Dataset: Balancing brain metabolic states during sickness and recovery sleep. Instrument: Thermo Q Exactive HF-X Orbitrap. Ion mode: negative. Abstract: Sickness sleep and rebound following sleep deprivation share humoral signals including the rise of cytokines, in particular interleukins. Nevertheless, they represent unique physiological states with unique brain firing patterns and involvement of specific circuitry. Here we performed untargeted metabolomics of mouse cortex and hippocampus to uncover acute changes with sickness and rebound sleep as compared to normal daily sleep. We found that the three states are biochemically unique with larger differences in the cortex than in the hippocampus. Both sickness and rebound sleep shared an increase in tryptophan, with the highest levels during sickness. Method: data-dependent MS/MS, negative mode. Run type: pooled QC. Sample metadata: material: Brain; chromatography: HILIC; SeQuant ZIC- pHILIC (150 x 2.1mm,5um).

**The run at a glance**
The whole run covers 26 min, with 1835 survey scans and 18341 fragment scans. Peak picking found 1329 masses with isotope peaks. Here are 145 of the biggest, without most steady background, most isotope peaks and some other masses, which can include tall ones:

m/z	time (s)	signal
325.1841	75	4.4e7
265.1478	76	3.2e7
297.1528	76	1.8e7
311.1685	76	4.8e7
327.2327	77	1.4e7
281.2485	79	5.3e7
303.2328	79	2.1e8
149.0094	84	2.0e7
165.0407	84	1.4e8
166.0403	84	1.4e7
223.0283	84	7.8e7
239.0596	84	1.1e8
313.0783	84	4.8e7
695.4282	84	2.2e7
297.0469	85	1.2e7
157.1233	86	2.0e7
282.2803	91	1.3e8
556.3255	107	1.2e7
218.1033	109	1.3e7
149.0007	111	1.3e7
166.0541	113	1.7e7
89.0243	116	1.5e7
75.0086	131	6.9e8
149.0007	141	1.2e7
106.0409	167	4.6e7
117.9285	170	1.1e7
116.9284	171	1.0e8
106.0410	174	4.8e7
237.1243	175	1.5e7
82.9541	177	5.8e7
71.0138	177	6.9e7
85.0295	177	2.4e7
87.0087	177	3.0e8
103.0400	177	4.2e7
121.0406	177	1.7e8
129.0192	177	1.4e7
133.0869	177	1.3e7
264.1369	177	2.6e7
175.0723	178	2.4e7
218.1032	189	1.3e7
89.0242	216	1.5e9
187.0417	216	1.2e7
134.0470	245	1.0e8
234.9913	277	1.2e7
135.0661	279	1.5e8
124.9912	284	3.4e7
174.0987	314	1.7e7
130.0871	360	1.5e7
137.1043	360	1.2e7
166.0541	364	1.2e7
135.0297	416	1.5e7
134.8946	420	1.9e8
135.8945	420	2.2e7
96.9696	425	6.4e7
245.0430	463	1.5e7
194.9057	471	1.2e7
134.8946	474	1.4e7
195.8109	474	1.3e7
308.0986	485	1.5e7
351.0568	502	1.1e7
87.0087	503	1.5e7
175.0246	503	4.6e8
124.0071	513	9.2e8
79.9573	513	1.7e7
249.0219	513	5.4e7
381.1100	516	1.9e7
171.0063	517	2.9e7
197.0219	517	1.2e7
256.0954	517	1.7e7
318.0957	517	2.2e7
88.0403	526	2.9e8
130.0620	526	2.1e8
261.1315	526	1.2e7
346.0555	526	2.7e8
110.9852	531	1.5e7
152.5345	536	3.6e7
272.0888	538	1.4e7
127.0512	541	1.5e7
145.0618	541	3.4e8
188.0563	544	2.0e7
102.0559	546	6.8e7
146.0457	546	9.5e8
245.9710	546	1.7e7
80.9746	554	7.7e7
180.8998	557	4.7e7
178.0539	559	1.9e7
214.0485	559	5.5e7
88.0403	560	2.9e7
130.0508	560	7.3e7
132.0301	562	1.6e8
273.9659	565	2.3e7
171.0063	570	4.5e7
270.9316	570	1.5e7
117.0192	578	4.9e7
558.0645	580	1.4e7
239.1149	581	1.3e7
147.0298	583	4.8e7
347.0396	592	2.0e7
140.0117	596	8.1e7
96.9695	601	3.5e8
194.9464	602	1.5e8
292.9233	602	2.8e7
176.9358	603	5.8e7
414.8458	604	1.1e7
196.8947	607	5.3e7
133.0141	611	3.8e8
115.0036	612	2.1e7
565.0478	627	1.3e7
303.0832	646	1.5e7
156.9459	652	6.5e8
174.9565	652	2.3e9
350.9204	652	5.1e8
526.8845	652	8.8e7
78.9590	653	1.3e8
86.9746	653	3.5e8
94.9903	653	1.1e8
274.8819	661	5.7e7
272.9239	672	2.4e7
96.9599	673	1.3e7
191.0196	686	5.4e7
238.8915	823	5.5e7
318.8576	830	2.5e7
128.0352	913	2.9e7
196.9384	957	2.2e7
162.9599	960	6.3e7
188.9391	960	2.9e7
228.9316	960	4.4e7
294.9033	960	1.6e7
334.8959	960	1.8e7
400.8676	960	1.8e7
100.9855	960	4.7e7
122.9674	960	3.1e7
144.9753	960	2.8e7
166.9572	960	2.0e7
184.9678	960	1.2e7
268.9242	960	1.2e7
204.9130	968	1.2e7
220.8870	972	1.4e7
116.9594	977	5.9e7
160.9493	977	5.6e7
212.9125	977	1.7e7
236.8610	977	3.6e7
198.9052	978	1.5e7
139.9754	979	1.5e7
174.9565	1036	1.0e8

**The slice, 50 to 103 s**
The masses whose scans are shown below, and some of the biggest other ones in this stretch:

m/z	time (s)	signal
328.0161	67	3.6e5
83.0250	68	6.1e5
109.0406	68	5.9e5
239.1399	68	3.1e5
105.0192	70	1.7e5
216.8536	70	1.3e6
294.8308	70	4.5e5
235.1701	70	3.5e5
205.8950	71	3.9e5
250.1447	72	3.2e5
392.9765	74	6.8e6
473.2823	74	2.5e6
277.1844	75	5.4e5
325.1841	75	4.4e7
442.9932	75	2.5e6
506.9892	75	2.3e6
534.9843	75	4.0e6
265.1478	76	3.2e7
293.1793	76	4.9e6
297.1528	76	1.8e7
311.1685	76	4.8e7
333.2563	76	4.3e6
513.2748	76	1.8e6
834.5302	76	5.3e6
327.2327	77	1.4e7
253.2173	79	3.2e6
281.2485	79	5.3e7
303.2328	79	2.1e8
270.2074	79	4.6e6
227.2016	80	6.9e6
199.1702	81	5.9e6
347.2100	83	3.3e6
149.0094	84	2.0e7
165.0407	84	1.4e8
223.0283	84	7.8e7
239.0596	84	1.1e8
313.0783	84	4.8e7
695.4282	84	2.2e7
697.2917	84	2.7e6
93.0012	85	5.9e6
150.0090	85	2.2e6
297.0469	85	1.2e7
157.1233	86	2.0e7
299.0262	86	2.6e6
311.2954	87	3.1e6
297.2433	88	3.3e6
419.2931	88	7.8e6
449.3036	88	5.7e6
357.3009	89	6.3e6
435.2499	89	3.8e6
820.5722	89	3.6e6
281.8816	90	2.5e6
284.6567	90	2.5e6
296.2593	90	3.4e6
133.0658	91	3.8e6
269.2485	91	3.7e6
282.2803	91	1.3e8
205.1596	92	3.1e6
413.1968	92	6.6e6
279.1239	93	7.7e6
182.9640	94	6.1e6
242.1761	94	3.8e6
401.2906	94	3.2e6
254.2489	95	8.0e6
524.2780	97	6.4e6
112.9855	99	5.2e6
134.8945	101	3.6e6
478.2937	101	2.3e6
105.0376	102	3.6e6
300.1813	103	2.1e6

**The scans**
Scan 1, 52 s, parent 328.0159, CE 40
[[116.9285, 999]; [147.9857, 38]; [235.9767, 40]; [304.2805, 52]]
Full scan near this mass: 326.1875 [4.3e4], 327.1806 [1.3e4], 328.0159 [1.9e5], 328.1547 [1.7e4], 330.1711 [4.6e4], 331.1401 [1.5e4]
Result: Likely inorganic or metal-containing ion. (p = 0.65)

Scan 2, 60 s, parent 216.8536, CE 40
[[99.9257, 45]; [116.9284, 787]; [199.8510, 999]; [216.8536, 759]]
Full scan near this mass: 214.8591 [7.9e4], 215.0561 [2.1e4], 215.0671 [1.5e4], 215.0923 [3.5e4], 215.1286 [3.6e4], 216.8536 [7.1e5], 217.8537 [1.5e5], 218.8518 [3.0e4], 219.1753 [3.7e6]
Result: Likely inorganic or metal-containing ion. (p = 0.80)

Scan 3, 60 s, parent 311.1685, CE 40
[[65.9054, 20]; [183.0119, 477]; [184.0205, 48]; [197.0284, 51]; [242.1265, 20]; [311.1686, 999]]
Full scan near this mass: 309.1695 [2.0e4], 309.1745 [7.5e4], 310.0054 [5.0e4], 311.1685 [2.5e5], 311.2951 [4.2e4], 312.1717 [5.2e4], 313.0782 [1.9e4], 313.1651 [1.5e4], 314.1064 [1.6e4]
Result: Ion formula C17H27O3S-; adduct and structure open. (p = 1.00). Likely class: Benzene and substituted derivatives.
Peak assignments:
  183.0119: C8H7O3S-
  184.0205: C8H8O3S-•
  197.0284: C9H9O3S-
  311.1686: C17H27O3S- (precursor)

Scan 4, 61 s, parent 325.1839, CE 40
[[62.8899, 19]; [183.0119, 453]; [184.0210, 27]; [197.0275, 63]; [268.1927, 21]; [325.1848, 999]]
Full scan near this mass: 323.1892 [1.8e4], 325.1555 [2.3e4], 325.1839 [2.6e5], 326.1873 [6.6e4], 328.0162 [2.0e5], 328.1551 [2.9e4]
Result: C18H29O3S-; most likely C18H30O3S as [M-H]-. No structure assigned. (p = 0.98). Likely class: Benzene and substituted derivatives.
Peak assignments:
  183.0119: C8H7O3S-
  197.0275: C9H9O3S-
  325.1848: C18H29O3S- (precursor)

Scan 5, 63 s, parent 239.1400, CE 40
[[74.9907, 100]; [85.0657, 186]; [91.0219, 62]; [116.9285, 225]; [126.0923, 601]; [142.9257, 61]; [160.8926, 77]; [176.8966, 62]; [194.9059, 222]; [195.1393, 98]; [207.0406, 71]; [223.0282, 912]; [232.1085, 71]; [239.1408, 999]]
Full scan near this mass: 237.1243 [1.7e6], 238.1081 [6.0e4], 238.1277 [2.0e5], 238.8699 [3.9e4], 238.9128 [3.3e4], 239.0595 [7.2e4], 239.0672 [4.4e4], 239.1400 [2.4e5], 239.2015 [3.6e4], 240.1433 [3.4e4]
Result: Fragments with one fitting formula: 126.0923 C7H12NO-, 85.0657 C5H9O-. The spectrum may be mixed.

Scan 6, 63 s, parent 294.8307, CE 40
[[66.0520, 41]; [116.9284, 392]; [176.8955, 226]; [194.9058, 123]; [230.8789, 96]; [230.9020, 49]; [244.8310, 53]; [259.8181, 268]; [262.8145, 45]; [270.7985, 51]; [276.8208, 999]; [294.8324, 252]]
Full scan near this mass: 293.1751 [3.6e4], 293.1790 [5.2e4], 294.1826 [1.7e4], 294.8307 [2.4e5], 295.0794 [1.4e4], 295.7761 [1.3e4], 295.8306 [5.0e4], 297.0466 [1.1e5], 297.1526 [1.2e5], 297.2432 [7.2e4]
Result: Likely inorganic or metal-containing ion. (p = 0.80)

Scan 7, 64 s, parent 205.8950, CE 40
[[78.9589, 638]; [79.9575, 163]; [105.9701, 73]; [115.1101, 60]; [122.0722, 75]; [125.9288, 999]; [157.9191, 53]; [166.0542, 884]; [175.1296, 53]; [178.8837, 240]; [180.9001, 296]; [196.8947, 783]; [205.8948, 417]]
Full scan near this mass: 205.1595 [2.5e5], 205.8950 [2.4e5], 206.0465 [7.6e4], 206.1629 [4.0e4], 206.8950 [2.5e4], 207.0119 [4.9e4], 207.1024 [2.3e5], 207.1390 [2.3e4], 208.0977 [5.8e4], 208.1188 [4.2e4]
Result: Likely inorganic or metal-containing ion. (p = 0.80)

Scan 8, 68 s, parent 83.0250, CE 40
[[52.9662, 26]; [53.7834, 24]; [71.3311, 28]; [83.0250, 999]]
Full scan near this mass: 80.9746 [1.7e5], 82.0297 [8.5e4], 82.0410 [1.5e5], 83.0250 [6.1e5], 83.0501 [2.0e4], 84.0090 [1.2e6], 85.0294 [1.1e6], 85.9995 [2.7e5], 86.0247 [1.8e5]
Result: Ion formula C3H3N2O-; adduct and structure open. This scan alone may not settle the call.

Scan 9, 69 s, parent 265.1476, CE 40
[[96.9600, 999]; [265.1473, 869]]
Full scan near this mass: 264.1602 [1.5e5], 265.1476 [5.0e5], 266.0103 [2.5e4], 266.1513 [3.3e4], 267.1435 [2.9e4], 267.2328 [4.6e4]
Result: C12H25O4S-; most likely C12H26O4S as [M-H]-. No structure assigned. (p = 0.89). Likely class: Organic sulfuric acids and derivatives. This scan alone may not settle the call.
Chance of each structure for C12H26O4S [M-H]-:
  Dodecyl sulfate, CCCCCCCCCCCCOS(=O)(=O)O: 28%
  dodecan-6-yl hydrogen sulfate, CCCCCCC(CCCCC)OS(=O)(=O)O: 5%
  dodecan-5-yl hydrogen sulfate, CCCCCCCC(CCCC)OS(=O)(=O)O: 4%
  7-methylundecyl hydrogen sulfate, CCCCC(C)CCCCCCOS(=O)(=O)O: 4%
  2-methylundecyl hydrogen sulfate, CCCCCCCCCC(C)COS(=O)(=O)O: 3%
  other: 56%
Peak assignments:
  96.9600: HO4S-
  265.1473: C12H25O4S- (precursor)

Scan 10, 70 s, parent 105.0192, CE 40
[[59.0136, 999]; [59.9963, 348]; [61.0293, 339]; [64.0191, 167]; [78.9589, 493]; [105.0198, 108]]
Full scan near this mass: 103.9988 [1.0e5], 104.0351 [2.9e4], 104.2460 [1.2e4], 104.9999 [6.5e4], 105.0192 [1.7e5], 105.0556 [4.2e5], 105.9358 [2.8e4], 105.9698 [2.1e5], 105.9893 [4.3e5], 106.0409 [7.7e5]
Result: Ion formula C3H5O4-; adduct and structure open. (p = 1.00).
Peak assignments:
  59.0136: C2H3O2-
  61.0293: C2H5O2-
  105.0198: C3H5O4- (precursor)

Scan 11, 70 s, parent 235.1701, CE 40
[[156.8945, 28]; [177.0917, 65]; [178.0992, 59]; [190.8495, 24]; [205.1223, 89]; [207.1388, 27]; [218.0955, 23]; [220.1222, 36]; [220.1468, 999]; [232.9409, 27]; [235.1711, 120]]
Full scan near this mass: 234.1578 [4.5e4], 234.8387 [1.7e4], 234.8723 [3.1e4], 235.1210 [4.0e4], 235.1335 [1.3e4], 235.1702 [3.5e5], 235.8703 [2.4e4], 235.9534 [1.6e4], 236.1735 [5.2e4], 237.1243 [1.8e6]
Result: C15H23O2-; most likely C15H24O2 as [M-H]-. No structure assigned. (p = 0.99). Likely class: Phenols.
Chance of each structure for C15H24O2 [M-H]-:
  2,6-di-tert-butyl-4-methoxyphenol, COc1cc(C(C)(C)C)c(O)c(C(C)(C)C)c1: 31%
  2,5-Di-tert-butyl-4-methoxyphenol, COc1cc(C(C)(C)C)c(O)cc1C(C)(C)C: 16%
  other: 53%
Peak assignments:
  177.0917: C11H13O2-
  205.1223: C13H17O2-
  220.1468: C14H20O2-•
  235.1711: C15H23O2- (precursor)

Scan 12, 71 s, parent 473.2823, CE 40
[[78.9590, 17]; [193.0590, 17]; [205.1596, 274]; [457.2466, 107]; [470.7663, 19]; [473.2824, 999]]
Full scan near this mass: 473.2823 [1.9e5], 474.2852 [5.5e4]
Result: C28H42O4P-; most likely C28H43O4P as [M-H]-. No structure assigned. (p = 0.98).
Chance of each structure for C28H43O4P [M-H]-:
  bis(2,4-ditert-butylphenyl) hydrogen phosphate, CC(C)(C)c1ccc(OP(=O)(O)Oc2ccc(C(C)(C)C)cc2C(C)(C)C)c(C(C)(C)C)c1: 44%
  bis(3,5-ditert-butyl-4-hydroxyphenyl)phosphinic acid, CC(C)(C)c1cc(P(=O)(O)c2cc(C(C)(C)C)c(O)c(C(C)(C)C)c2)cc(C(C)(C)C)c1O: 11%
  bis(3,5-ditert-butylphenyl) hydrogen phosphate, CC(C)(C)c1cc(OP(=O)(O)Oc2cc(C(C)(C)C)cc(C(C)(C)C)c2)cc(C(C)(C)C)c1: 4%
  other: 41%
Peak assignments:
  78.9590: O3P-
  205.1596: C14H21O-
  473.2824: C28H42O4P- (precursor)

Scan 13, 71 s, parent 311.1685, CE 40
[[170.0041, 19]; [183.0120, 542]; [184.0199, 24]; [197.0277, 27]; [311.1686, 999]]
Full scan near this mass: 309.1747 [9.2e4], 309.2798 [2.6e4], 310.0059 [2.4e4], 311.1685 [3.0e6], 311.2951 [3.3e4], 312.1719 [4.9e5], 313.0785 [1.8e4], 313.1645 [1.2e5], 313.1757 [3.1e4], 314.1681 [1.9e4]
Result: C17H27O3S-; most likely C17H28O3S as [M-H]-. No structure assigned. (p = 0.99). Likely class: Benzene and substituted derivatives.
Chance of each structure for C17H28O3S [M-H]-:
  4-undecan-3-ylbenzenesulfonic acid, CCCCCCCCC(CC)c1ccc(S(=O)(=O)O)cc1: 13%
  4-undecan-6-ylbenzenesulfonic acid, CCCCCC(CCCCC)c1ccc(S(=O)(=O)O)cc1: 11%
  C11-LAS, CCCCCCC(CCCC)c1ccc(S(=O)(=O)O)cc1: 7%
  4-undecan-2-ylbenzenesulfonic acid, CCCCCCCCCC(C)c1ccc(S(=O)(=O)O)cc1: 7%
  other: 62%
Peak assignments:
  183.0120: C8H7O3S-
  197.0277: C9H9O3S-
  311.1686: C17H27O3S- (precursor)

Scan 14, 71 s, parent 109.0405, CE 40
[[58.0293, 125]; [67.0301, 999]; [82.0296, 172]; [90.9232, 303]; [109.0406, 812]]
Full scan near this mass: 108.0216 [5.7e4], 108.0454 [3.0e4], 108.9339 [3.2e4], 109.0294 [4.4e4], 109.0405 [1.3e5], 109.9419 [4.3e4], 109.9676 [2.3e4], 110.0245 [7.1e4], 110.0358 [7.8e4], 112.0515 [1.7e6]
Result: C5H5N2O-; most likely C5H6N2O as [M-H]-. No structure assigned. (p = 0.99).
Peak assignments:
  67.0301: C3H3N2-
  82.0296: C4H4NO-
  109.0406: C5H5N2O- (precursor)

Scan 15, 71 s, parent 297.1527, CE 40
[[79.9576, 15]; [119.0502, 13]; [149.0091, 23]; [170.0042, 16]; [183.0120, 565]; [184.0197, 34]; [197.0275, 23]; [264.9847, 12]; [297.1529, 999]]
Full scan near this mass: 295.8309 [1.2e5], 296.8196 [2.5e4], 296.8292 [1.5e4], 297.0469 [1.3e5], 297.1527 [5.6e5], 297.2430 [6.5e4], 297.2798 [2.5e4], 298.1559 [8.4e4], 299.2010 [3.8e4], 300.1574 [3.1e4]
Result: C16H25O3S-; most likely C16H26O3S as [M-H]-. No structure assigned. (p = 0.99). Likely class: Benzene and substituted derivatives.
Chance of each structure for C16H26O3S [M-H]-:
  4-decan-3-ylbenzenesulfonic acid, CCCCCCCC(CC)c1ccc(S(=O)(=O)O)cc1: 19%
  4-decan-2-ylbenzenesulfonic acid, CCCCCCCCC(C)c1ccc(S(=O)(=O)O)cc1: 7%
  4-decylbenzenesulfonic acid, CCCCCCCCCCc1ccc(S(=O)(=O)O)cc1: 5%
  4-decan-5-ylbenzenesulfonic acid, CCCCCC(CCCC)c1ccc(S(=O)(=O)O)cc1: 4%
  C10-LAS, CCCCCCC(CCC)c1ccc(S(=O)(=O)O)cc1: 4%
  other: 61%
Peak assignments:
  183.0120: C8H7O3S-
  197.0275: C9H9O3S-
  297.1529: C16H25O3S- (precursor)

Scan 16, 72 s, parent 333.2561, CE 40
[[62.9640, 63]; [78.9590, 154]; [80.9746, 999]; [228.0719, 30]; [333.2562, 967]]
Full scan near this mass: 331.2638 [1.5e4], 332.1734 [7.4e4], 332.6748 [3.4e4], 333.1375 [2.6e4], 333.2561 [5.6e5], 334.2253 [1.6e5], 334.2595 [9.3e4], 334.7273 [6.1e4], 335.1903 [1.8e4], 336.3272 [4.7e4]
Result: C18H38O3P-; most likely C18H39O3P as [M-H]-. No structure assigned. (p = 0.95).
Chance of each structure for C18H39O3P [M-H]-:
  CCCCCCCCCCCCCCCCCCO[PH](=O)O: 29%
  octadecan-3-yl dihydrogen phosphite, CCCCCCCCCCCCCCCC(CC)OP(O)O: 3%
  CC(C)CCCCCCCCCCCCCCCOP(O)O (in silico): 3%
  other: 65%
Peak assignments:
  78.9590: O3P-
  80.9746: H2O3P-
  333.2562: C18H38O3P- (precursor)

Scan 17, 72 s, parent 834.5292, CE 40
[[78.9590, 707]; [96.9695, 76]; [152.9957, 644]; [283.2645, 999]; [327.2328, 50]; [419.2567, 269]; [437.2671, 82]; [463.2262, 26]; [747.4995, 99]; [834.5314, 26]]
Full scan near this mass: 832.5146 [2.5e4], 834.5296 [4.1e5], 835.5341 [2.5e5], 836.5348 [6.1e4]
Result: PS 18:0_22:6, C46H78NO10P, [M-H]-; phosphatidylserine by its class-specific fragments.
Peak assignments:
  78.9590: O3P-
  96.9695: H2O4P-
  152.9957: C3H6O5P-
  283.2645: C18H35O2-
  327.2328: C22H31O2-
  419.2567: C21H40O6P-
  437.2671: C21H42O7P-
  834.5314: C46H77NO10P- (precursor)

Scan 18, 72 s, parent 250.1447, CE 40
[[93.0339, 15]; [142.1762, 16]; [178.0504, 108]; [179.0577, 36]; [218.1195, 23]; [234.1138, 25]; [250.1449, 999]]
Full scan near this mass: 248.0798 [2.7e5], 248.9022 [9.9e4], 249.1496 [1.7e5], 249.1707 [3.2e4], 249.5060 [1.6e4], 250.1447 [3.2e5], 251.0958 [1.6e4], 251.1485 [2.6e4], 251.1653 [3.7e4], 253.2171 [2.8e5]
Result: C14H20NO3-; most likely C14H21NO3 as [M-H]-. No structure assigned. (p = 0.94).
Peak assignments:
  93.0339: C6H5O-
  178.0504: C9H8NO3-
  179.0577: C9H9NO3-•
  234.1138: C13H16NO3-
  250.1449: C14H20NO3- (precursor)

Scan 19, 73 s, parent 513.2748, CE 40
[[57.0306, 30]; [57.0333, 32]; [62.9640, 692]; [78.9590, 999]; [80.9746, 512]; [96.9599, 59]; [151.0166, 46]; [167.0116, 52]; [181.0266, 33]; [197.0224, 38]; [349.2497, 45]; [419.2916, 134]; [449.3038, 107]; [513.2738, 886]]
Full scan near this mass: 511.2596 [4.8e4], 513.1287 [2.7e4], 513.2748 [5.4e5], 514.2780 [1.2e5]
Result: Ranked ion formulas (unconfirmed): C23H47O8P2- 0.90. If C23H47O8P2-: assigned ions: 419.2916 C22H44O5P-, 167.0116 C4H8O5P-, 151.0166 C4H8O4P-, 80.9746 H2O3P-, 78.9590 O3P-.

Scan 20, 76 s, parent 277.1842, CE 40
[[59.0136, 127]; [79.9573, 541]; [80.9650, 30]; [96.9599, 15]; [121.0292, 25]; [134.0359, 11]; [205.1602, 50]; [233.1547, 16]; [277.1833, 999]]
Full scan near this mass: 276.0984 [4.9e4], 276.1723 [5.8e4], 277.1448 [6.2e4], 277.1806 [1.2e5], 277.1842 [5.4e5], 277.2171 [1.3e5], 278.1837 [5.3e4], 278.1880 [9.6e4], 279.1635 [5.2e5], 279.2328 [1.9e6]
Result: C14H29O3S-; most likely C14H30O3S as [M-H]-. No structure assigned. (p = 0.96). Likely class: Organic sulfonic acids and derivatives.
Chance of each structure for C14H30O3S [M-H]-:
  tetradecane-1-sulfonic acid, CCCCCCCCCCCCCCS(=O)(=O)O: 46%
  tetradecane-6-sulfonic acid, CCCCCCCCC(CCCCC)S(=O)(=O)O: 3%
  tetradecane-5-sulfonic acid, CCCCCCCCCC(CCCC)S(=O)(=O)O: 3%
  other: 48%
Peak assignments:
  59.0136: C2H3O2-
  80.9650: HO3S-
  205.1602: C14H21O-
  277.1833: C14H29O3S- (precursor)

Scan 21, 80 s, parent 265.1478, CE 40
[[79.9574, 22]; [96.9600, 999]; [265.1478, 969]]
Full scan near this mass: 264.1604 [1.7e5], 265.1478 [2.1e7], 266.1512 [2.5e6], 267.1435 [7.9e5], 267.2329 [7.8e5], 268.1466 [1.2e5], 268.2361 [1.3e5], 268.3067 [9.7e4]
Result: [M-H]- of C12H26O4S: Dodecyl sulfate, CCCCCCCCCCCCOS(=O)(=O)O, or an isomer much like it. (p = 0.91). Likely class: Organic sulfuric acids and derivatives.
Peak assignments:
  96.9600: HO4S-
  265.1478: C12H25O4S- (precursor)

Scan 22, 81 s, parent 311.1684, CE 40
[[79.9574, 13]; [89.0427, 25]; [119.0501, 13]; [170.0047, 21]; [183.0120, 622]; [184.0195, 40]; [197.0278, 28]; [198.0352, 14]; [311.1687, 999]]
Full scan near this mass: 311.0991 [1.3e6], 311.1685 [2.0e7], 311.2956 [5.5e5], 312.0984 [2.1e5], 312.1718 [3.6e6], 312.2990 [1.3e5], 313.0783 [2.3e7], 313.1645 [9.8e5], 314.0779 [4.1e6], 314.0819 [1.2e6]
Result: C17H27O3S-; most likely C17H28O3S as [M-H]-. No structure assigned. (p = 0.99). Likely class: Benzene and substituted derivatives.
Chance of each structure for C17H28O3S [M-H]-:
  4-undecan-3-ylbenzenesulfonic acid, CCCCCCCCC(CC)c1ccc(S(=O)(=O)O)cc1: 13%
  4-undecan-6-ylbenzenesulfonic acid, CCCCCC(CCCCC)c1ccc(S(=O)(=O)O)cc1: 11%
  C11-LAS, CCCCCCC(CCCC)c1ccc(S(=O)(=O)O)cc1: 7%
  4-undecan-2-ylbenzenesulfonic acid, CCCCCCCCCC(C)c1ccc(S(=O)(=O)O)cc1: 7%
  other: 62%
Peak assignments:
  89.0427: C4H9S-
  183.0120: C8H7O3S-
  197.0278: C9H9O3S-
  311.1687: C17H27O3S- (precursor)

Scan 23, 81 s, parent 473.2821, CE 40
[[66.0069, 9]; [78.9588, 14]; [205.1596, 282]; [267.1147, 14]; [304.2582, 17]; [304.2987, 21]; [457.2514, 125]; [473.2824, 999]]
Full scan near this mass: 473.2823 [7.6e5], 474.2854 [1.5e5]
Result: C28H42O4P-; most likely C28H43O4P as [M-H]-. No structure assigned. (p = 0.98).
Chance of each structure for C28H43O4P [M-H]-:
  bis(2,4-ditert-butylphenyl) hydrogen phosphate, CC(C)(C)c1ccc(OP(=O)(O)Oc2ccc(C(C)(C)C)cc2C(C)(C)C)c(C(C)(C)C)c1: 44%
  bis(3,5-ditert-butyl-4-hydroxyphenyl)phosphinic acid, CC(C)(C)c1cc(P(=O)(O)c2cc(C(C)(C)C)c(O)c(C(C)(C)C)c2)cc(C(C)(C)C)c1O: 11%
  bis(3,5-ditert-butylphenyl) hydrogen phosphate, CC(C)(C)c1cc(OP(=O)(O)Oc2cc(C(C)(C)C)cc(C(C)(C)C)c2)cc(C(C)(C)C)c1: 4%
  other: 41%
Peak assignments:
  78.9588: O3P-
  205.1596: C14H21O-
  267.1147: C14H20O3P-
  457.2514: C27H38O4P-
  473.2824: C28H42O4P- (precursor)

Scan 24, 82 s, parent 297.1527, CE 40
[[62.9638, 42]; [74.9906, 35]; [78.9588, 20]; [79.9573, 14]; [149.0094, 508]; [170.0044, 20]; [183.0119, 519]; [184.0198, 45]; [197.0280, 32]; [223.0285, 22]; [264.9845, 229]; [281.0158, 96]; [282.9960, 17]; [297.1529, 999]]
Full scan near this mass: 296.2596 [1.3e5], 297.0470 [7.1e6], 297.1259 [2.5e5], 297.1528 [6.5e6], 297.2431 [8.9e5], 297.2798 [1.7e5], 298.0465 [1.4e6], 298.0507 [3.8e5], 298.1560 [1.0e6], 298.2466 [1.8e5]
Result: Tentatively 4-decan-3-ylbenzenesulfonic acid, CCCCCCCC(CC)c1ccc(S(=O)(=O)O)cc1 or a related isomer (C16H26O3S, [M-H]-). The spectrum may be mixed.

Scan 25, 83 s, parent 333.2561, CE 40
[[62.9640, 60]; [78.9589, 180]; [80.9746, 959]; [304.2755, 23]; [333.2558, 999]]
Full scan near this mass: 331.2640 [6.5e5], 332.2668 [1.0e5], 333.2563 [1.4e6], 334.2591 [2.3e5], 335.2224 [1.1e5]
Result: C18H38O3P-; most likely C18H39O3P as [M-H]-. No structure assigned. (p = 0.95).
Chance of each structure for C18H39O3P [M-H]-:
  CCCCCCCCCCCCCCCCCCO[PH](=O)O: 29%
  octadecan-3-yl dihydrogen phosphite, CCCCCCCCCCCCCCCC(CC)OP(O)O: 3%
  CC(C)CCCCCCCCCCCCCCCOP(O)O (in silico): 3%
  other: 65%
Peak assignments:
  78.9589: O3P-
  80.9746: H2O3P-
  333.2558: C18H38O3P- (precursor)

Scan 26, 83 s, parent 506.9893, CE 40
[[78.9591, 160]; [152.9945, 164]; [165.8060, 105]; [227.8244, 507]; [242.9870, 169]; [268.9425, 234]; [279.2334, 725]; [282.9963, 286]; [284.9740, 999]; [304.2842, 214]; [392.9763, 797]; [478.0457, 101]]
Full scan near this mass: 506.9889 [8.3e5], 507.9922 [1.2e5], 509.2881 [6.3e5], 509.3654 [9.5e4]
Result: Likely inorganic or metal-containing ion. (p = 0.65)

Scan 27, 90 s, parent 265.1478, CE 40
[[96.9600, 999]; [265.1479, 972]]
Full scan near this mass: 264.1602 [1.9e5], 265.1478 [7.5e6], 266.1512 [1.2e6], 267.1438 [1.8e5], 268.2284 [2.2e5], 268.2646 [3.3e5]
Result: Tentatively Dodecyl sulfate, CCCCCCCCCCCCOS(=O)(=O)O or a related isomer (C12H26O4S, [M-H]-). (p = 0.62). Likely class: Organic sulfuric acids and derivatives.
Chance of each structure for C12H26O4S [M-H]-:
  Dodecyl sulfate, CCCCCCCCCCCCOS(=O)(=O)O: 40%
  other: 60%
Peak assignments:
  96.9600: HO4S-
  265.1479: C12H25O4S- (precursor)

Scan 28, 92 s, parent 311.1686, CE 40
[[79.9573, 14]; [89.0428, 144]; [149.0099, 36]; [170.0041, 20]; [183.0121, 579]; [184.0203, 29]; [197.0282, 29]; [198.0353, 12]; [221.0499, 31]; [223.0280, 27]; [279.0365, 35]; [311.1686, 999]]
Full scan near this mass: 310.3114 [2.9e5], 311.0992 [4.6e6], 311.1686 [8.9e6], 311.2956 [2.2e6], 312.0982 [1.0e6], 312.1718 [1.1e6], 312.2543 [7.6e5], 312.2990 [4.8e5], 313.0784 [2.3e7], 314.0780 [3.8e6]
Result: C17H27O3S-; most likely C17H28O3S as [M-H]-. No structure assigned. (p = 0.96). Likely class: Benzene and substituted derivatives.
Chance of each structure for C17H28O3S [M-H]-:
  4-undecan-3-ylbenzenesulfonic acid, CCCCCCCCC(CC)c1ccc(S(=O)(=O)O)cc1: 13%
  4-undecan-6-ylbenzenesulfonic acid, CCCCCC(CCCCC)c1ccc(S(=O)(=O)O)cc1: 11%
  C11-LAS, CCCCCCC(CCCC)c1ccc(S(=O)(=O)O)cc1: 7%
  4-undecan-2-ylbenzenesulfonic acid, CCCCCCCCCC(C)c1ccc(S(=O)(=O)O)cc1: 7%
  other: 62%
Peak assignments:
  89.0428: C4H9S-
  183.0121: C8H7O3S-
  197.0282: C9H9O3S-
  311.1686: C17H27O3S- (precursor)

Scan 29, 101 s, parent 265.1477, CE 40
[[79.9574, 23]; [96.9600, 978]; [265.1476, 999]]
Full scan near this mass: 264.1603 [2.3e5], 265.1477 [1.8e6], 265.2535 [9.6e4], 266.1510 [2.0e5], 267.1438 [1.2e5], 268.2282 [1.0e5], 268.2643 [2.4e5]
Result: [M-H]- of C12H26O4S; probably Dodecyl sulfate, CCCCCCCCCCCCOS(=O)(=O)O or a near isomer. (p = 0.71). Likely class: Organic sulfuric acids and derivatives.
Chance of each structure for C12H26O4S [M-H]-:
  Dodecyl sulfate, CCCCCCCCCCCCOS(=O)(=O)O: 36%
  other: 64%
Peak assignments:
  96.9600: HO4S-
  265.1476: C12H25O4S- (precursor)

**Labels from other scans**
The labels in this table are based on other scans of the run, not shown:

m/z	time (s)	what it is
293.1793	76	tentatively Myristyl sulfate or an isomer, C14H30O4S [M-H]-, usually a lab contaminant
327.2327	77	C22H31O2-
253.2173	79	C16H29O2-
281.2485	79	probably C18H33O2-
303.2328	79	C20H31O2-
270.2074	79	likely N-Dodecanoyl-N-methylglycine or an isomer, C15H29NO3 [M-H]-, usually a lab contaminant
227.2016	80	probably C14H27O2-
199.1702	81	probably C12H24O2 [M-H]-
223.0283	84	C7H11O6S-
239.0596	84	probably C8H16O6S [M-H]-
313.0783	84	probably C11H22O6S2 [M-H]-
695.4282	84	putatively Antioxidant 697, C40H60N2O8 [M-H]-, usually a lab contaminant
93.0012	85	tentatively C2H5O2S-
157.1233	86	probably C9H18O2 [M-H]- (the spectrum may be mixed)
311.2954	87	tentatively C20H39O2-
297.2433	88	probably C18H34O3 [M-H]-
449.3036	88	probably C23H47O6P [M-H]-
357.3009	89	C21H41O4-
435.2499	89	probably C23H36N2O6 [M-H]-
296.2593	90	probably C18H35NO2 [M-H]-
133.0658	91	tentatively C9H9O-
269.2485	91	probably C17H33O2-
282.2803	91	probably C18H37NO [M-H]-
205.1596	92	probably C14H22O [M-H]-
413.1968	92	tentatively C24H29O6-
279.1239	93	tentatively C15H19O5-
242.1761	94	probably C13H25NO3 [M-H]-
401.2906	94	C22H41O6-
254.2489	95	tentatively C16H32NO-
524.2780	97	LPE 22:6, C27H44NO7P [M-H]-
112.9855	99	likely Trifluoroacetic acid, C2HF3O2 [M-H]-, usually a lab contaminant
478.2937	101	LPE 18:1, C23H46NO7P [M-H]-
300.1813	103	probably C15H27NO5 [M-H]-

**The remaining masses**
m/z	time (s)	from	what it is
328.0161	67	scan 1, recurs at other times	probably an inorganic or metal-containing ion (perhaps background, or a peak's tail)
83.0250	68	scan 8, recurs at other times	probably C3H3N2O- (perhaps background, or a peak's tail)
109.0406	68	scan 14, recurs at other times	probably C5H6N2O [M-H]- (perhaps background, or a peak's tail)
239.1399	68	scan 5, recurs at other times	unassigned (perhaps background, or a peak's tail)
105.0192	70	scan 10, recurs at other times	C3H5O4- (perhaps background, or a peak's tail)
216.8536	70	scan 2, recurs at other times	probably an inorganic or metal-containing ion (perhaps background, or a peak's tail)
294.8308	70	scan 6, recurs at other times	probably an inorganic or metal-containing ion (perhaps background, or a peak's tail)
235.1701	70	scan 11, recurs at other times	probably C15H24O2 [M-H]- (perhaps background, or a peak's tail)
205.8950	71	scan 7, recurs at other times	probably an inorganic or metal-containing ion (perhaps background, or a peak's tail)
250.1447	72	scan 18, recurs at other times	probably C14H21NO3 [M-H]- (perhaps background, or a peak's tail)
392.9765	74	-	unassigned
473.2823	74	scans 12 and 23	probably C28H43O4P [M-H]-
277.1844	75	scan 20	probably C14H30O3S [M-H]-
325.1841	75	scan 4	probably C18H30O3S [M-H]-
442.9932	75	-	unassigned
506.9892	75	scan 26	probably an inorganic or metal-containing ion
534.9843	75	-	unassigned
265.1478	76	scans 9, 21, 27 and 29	Dodecyl sulfate or an isomer, C12H26O4S [M-H]-, usually a lab contaminant
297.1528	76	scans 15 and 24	tentatively 4-decan-3-ylbenzenesulfonic acid or an isomer, C16H26O3S [M-H]- (the spectrum may be mixed), usually a lab contaminant
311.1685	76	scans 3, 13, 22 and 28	probably C17H28O3S [M-H]-
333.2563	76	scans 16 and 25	probably C18H39O3P [M-H]-
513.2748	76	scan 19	unassigned
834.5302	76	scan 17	PS 18:0_22:6, C46H78NO10P [M-H]-
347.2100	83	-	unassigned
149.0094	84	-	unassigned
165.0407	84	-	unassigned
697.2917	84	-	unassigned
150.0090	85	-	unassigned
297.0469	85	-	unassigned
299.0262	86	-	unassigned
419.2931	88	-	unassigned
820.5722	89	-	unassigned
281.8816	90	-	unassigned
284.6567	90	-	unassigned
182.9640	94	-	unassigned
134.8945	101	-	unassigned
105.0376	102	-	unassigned